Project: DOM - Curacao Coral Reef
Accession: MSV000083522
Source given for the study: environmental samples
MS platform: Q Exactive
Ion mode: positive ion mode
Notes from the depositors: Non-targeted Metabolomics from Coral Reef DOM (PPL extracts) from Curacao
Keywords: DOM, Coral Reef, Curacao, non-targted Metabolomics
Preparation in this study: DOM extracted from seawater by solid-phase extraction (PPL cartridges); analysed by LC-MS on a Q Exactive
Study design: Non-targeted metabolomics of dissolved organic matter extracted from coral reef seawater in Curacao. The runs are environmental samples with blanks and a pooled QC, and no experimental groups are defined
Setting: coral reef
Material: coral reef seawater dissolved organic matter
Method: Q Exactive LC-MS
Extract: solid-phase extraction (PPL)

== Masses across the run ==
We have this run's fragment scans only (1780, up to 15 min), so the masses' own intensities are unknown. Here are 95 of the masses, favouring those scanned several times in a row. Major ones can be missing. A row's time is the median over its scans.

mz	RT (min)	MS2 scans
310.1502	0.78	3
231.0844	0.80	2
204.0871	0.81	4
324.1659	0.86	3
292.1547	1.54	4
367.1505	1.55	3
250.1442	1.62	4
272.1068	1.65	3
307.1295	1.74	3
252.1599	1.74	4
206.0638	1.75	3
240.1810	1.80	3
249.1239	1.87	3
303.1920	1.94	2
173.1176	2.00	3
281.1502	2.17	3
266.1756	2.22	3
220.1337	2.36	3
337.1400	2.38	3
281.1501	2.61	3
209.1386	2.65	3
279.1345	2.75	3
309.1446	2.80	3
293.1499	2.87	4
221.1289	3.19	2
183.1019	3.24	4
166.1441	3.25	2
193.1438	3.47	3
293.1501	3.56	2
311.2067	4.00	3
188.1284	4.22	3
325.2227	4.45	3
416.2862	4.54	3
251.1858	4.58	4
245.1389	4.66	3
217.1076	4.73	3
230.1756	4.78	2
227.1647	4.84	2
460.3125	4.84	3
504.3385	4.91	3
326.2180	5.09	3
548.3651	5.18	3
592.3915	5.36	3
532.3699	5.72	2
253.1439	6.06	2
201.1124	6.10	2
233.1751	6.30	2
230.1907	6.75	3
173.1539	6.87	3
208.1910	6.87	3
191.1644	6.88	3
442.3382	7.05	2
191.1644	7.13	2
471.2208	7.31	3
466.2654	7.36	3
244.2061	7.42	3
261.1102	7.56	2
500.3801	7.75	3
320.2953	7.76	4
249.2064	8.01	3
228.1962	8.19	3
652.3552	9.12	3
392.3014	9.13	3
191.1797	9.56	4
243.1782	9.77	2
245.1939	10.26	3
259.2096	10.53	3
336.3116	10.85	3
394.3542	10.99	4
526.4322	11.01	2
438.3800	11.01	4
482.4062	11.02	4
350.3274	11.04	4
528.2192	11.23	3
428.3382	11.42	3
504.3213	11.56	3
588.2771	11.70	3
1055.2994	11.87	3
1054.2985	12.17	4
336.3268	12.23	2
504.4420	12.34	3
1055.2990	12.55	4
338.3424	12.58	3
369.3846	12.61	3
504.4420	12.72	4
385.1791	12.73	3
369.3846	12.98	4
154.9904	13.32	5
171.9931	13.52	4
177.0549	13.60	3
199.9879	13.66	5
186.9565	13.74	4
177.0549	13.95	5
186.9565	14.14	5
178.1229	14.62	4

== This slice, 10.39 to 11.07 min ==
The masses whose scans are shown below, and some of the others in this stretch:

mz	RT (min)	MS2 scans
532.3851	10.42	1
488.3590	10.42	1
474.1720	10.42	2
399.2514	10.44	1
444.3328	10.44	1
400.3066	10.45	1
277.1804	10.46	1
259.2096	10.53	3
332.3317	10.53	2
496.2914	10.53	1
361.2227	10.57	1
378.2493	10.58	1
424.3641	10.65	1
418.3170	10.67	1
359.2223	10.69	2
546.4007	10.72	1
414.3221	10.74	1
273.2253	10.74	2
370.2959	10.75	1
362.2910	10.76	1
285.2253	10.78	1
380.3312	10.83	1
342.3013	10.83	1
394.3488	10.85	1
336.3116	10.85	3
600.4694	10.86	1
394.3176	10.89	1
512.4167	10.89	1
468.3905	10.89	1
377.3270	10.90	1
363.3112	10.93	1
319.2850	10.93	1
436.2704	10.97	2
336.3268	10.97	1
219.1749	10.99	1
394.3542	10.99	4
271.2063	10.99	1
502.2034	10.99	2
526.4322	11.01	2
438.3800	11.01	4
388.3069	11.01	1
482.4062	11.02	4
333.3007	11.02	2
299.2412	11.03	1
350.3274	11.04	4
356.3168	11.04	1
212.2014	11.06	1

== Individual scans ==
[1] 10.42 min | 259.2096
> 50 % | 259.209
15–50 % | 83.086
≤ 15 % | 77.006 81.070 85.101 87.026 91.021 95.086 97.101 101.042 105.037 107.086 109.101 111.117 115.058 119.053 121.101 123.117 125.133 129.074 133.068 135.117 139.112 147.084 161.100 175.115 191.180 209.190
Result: Assigned product ions: 97.101 C7H13+, 83.086 C6H11+, 77.006 C2H5OS+. Likely formula C15H30OS ([M+H]+, ion C15H31OS+).

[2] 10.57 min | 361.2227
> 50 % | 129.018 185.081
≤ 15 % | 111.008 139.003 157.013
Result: Peaks explained: 185.081 C9H13O4+, 129.018 C5H5O4+. Neutral formula C18H32O7 ([M+H]+); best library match Tributyl citrate, SMILES CCCCOC(=O)CC(O)(CC(=O)OCCCC)C(=O)OCCCC. (Organic acids and derivatives > Carboxylic acids and derivatives)

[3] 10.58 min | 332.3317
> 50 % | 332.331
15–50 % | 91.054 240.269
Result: Benzyl-dimethyl-tetradecylammonium, CCCCCCCCCCCCCC[N+](C)(C)Cc1ccccc1 or a close isomer (C23H42N, [M]+). Likely class: Benzene and substituted derivatives.

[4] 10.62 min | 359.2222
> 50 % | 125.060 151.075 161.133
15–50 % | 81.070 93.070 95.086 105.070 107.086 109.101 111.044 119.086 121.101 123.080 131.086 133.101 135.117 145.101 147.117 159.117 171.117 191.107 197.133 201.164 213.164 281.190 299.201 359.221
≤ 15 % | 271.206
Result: Assigned product ions: 299.201 C20H27O2+, 161.133 C12H17+, 151.075 C9H11O2+, 125.060 C7H9O2+. The ion is C22H31O4+.

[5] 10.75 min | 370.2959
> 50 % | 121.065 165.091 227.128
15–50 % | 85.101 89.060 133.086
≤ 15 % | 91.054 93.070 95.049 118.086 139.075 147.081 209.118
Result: Fragments: 227.128 C12H19O4+, 165.091 C10H13O2+, 139.075 C8H11O2+, 121.065 C8H9O+, 93.070 C7H9+, 85.101 C6H13+. The ion is C21H40NO4+. Likely class: Phenol ethers.

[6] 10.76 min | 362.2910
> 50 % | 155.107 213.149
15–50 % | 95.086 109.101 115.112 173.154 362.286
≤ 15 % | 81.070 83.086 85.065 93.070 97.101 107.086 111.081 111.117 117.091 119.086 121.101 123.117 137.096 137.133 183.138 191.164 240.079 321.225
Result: Peaks explained: 173.154 C10H21O2+, 155.107 C9H15O2+, 115.112 C7H15O+, 95.086 C7H11+. Likely formula C19H36O5 ([M+NH4]+, ion C19H40NO5+).

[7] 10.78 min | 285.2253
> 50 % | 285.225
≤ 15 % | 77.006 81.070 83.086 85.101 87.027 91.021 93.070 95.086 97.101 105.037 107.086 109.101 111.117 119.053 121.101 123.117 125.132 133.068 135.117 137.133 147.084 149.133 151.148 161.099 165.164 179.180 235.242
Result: Fragment formulas: 109.101 C8H13+, 95.086 C7H11+, 83.086 C6H11+. Likely formula C17H32OS ([M+H]+, ion C17H33OS+).

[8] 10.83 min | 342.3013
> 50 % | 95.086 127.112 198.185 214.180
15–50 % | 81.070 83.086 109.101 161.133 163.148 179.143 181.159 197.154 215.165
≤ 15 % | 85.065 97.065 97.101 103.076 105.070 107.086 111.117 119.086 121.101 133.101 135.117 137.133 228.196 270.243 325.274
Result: Assigned ions: 214.180 C12H24NO2+, 198.185 C12H24NO+, 179.143 C12H19O+, 161.133 C12H17+, 127.112 C8H15O+, 95.086 C7H11+. The ion is C20H40NO3+.

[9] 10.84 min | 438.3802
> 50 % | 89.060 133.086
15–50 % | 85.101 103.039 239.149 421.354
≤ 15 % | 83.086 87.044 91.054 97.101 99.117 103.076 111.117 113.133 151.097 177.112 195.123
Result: Assigned ions: 239.149 C10H23O6+, 85.101 C6H13+. Likely formula C23H48O6 ([M+NH4]+, ion C23H52NO6+). Likely class: Organooxygen compounds.

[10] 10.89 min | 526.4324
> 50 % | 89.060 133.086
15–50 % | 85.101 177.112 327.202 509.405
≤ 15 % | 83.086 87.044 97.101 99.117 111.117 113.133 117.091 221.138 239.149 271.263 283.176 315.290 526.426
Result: Fragment formulas: 509.405 C27H57O8+, 327.202 C14H31O8+, 117.091 C6H13O2+, 111.117 C8H15+, 85.101 C6H13+. Likely formula C27H56O8 ([M+NH4]+, ion C27H60NO8+). Likely class: Organooxygen compounds.
Chance of each structure for C27H56O8 [M+NH4]+: CCCCCCCCCCCCCOCCOCCOCCOCCOCCOCCOCCO 0.19 | CCCCCCCCCCCC(C)OCCOCCOCCOCCOCCOCCOCCO (in silico) 0.10 | other 0.71

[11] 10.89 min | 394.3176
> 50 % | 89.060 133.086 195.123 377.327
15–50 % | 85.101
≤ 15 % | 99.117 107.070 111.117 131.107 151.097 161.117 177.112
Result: Peaks explained: 195.123 C8H19O5+, 133.086 C6H13O3+, 89.060 C4H9O2+. Likely formula C20H40O6 ([M+NH4]+, ion C20H44NO6+).

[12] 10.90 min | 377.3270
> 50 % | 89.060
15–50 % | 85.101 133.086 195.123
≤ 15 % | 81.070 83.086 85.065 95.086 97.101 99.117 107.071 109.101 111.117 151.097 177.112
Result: Fragments: 195.123 C8H19O5+, 151.097 C6H15O4+, 111.117 C8H15+, 109.101 C8H13+, 107.071 C4H11O3+, 85.101 C6H13+. Likely formula C21H44O5 ([M+H]+, ion C21H45O5+). Likely class: Organooxygen compounds.
Chance of each structure for C21H44O5 [M+H]+: 2-[2-[2-(2-tridecoxyethoxy)ethoxy]ethoxy]ethanol, CCCCCCCCCCCCCOCCOCCOCCOCCO 0.43 | 2-[2-[2-[2-(11-methyldodecoxy)ethoxy]ethoxy]ethoxy]ethanol, CC(C)CCCCCCCCCCOCCOCCOCCOCCO 0.05 | other 0.52

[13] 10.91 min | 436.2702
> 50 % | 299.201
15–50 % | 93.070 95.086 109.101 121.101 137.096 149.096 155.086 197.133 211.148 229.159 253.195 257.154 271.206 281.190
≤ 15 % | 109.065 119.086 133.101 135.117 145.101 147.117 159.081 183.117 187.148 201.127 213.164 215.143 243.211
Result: Fragments: 299.201 C20H27O2+, 271.206 C19H27O+, 257.154 C17H21O2+, 137.096 C9H13O+. Likely formula C24H34O6 ([M+NH4]+, ion C24H38NO6+).

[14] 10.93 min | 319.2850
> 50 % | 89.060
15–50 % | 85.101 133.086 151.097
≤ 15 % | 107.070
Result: Fragments: 151.097 C6H15O4+, 85.101 C6H13+. Putatively Triethylene Glycol Monododecyl Ether (C18H38O4, [M+H]+): CCCCCCCCCCCCOCCOCCOCCO Chain isomers are possible.

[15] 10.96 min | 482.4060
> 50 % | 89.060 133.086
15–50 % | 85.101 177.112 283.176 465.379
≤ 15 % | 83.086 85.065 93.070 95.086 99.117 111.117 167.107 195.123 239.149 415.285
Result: Likely formula C25H52O7 ([M+NH4]+, ion C25H56NO7+). Likely class: Organooxygen compounds.

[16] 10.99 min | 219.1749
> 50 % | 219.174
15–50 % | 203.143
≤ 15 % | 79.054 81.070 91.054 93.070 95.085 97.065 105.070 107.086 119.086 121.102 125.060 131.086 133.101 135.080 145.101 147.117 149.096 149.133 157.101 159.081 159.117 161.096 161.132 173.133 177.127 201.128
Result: Fragments: 203.143 C14H19O+, 159.117 C12H15+, 133.101 C10H13+, 119.086 C9H11+. The ion is C15H23O+. Likely class: Benzene and substituted derivatives.

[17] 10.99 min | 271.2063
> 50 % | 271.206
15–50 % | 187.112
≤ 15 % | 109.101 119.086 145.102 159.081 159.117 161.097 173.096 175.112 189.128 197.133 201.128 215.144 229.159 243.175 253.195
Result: Fragment formulas: 253.195 C19H25+, 229.159 C16H21O+, 215.144 C15H19O+, 187.112 C13H15O+, 159.117 C12H15+, 109.101 C8H13+. The ion is C19H27O+.

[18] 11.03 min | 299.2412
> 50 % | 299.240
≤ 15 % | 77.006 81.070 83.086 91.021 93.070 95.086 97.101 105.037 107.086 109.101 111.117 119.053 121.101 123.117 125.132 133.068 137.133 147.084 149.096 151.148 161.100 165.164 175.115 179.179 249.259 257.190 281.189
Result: Assigned product ions: 109.101 C8H13+, 95.086 C7H11+. Likely formula C18H34OS ([M+H]+, ion C18H35OS+).

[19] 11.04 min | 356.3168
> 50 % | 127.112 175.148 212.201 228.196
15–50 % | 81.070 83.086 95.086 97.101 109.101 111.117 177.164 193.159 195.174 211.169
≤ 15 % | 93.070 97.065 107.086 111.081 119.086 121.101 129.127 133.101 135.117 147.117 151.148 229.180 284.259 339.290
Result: Fragment formulas: 228.196 C13H26NO2+, 212.201 C13H26NO+, 175.148 C13H19+, 127.112 C8H15O+. The ion is C21H42NO3+.

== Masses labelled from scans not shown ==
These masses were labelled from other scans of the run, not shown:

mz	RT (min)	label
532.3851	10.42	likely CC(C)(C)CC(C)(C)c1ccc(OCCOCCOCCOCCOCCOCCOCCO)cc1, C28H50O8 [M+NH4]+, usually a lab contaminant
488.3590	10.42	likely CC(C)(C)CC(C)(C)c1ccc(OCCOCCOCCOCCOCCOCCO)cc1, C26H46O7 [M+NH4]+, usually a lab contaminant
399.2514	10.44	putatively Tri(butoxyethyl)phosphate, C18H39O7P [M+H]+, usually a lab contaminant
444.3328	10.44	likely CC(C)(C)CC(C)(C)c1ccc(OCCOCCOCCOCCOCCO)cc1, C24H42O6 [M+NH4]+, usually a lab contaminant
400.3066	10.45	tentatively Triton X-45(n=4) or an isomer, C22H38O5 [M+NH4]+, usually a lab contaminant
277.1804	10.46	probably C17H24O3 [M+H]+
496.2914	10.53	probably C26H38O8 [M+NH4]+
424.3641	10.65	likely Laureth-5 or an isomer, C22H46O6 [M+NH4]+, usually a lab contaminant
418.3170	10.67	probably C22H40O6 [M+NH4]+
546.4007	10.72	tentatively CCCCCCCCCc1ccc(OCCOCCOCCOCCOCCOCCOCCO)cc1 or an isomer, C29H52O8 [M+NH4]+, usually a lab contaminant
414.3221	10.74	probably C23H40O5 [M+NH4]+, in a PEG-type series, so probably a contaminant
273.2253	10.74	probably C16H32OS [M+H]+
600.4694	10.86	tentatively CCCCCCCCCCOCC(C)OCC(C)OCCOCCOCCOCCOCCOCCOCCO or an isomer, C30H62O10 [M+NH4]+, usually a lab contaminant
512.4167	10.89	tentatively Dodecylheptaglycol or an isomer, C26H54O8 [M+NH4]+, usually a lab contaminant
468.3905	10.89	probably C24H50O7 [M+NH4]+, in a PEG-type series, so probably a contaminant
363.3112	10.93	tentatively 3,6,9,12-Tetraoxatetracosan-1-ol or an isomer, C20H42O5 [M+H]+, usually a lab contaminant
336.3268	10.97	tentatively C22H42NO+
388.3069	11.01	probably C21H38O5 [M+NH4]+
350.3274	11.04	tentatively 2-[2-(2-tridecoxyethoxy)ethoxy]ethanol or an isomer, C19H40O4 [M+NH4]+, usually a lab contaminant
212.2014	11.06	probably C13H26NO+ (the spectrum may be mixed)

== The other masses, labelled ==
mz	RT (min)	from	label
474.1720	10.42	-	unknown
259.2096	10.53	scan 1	probably C15H30OS [M+H]+
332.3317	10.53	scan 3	Benzyl-dimethyl-tetradecylammonium or an isomer, C23H42N [M]+, usually a lab contaminant
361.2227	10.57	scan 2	putatively Tributyl citrate, C18H32O7 [M+H]+, usually a lab contaminant
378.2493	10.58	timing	probably [M+NH4]+ of the molecule that gives 361.2227 (putatively Tributyl citrate), usually a lab contaminant
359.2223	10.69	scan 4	C22H31O4+
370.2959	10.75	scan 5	C21H40NO4+, in a PEG-type series, so probably a contaminant
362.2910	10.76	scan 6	probably C19H36O5 [M+NH4]+
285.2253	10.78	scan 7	probably C17H32OS [M+H]+
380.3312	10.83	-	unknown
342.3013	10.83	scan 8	C20H40NO3+
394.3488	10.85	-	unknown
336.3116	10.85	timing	probably [M+NH4]+ of the molecule that gives 319.2850 (putatively Triethylene Glycol Monododecyl Ether or an isomer), usually a lab contaminant
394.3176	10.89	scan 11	probably C20H40O6 [M+NH4]+
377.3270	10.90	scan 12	probably C21H44O5 [M+H]+
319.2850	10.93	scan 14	putatively Triethylene Glycol Monododecyl Ether or an isomer, C18H38O4 [M+H]+, usually a lab contaminant
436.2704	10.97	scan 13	probably C24H34O6 [M+NH4]+
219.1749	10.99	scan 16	C15H23O+
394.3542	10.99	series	probably an ethoxylated polymer, one of a series with steps of C2H4O
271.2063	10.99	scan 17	C19H27O+
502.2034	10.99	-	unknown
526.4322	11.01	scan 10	probably C27H56O8 [M+NH4]+, in a PEG-type series, so probably a contaminant
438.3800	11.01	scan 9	probably C23H48O6 [M+NH4]+, in a PEG-type series, so probably a contaminant
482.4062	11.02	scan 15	probably C25H52O7 [M+NH4]+, in a PEG-type series, so probably a contaminant
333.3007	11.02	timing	probably [M+H]+ of the molecule that gives 350.3274 (tentatively 2-[2-(2-tridecoxyethoxy)ethoxy]ethanol or an isomer), usually a lab contaminant
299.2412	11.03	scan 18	probably C18H34OS [M+H]+
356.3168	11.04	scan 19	C21H42NO3+

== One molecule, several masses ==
- At 10.57 min, 2 masses probably come from one molecule, putatively Tributyl citrate (C18H32O7), usually a lab contaminant: 361.2227 [M+H]+ and 378.2493 [M+NH4]+.
- At 10.93 min, 2 masses probably come from one molecule, putatively Triethylene Glycol Monododecyl Ether or an isomer (C18H38O4), usually a lab contaminant: 319.2850 [M+H]+ and 336.3116 [M+NH4]+.
- At 11.04 min, 2 masses probably come from one molecule, tentatively 2-[2-(2-tridecoxyethoxy)ethoxy]ethanol or an isomer (C19H40O4), usually a lab contaminant: 350.3274 [M+NH4]+ and 333.3007 [M+H]+.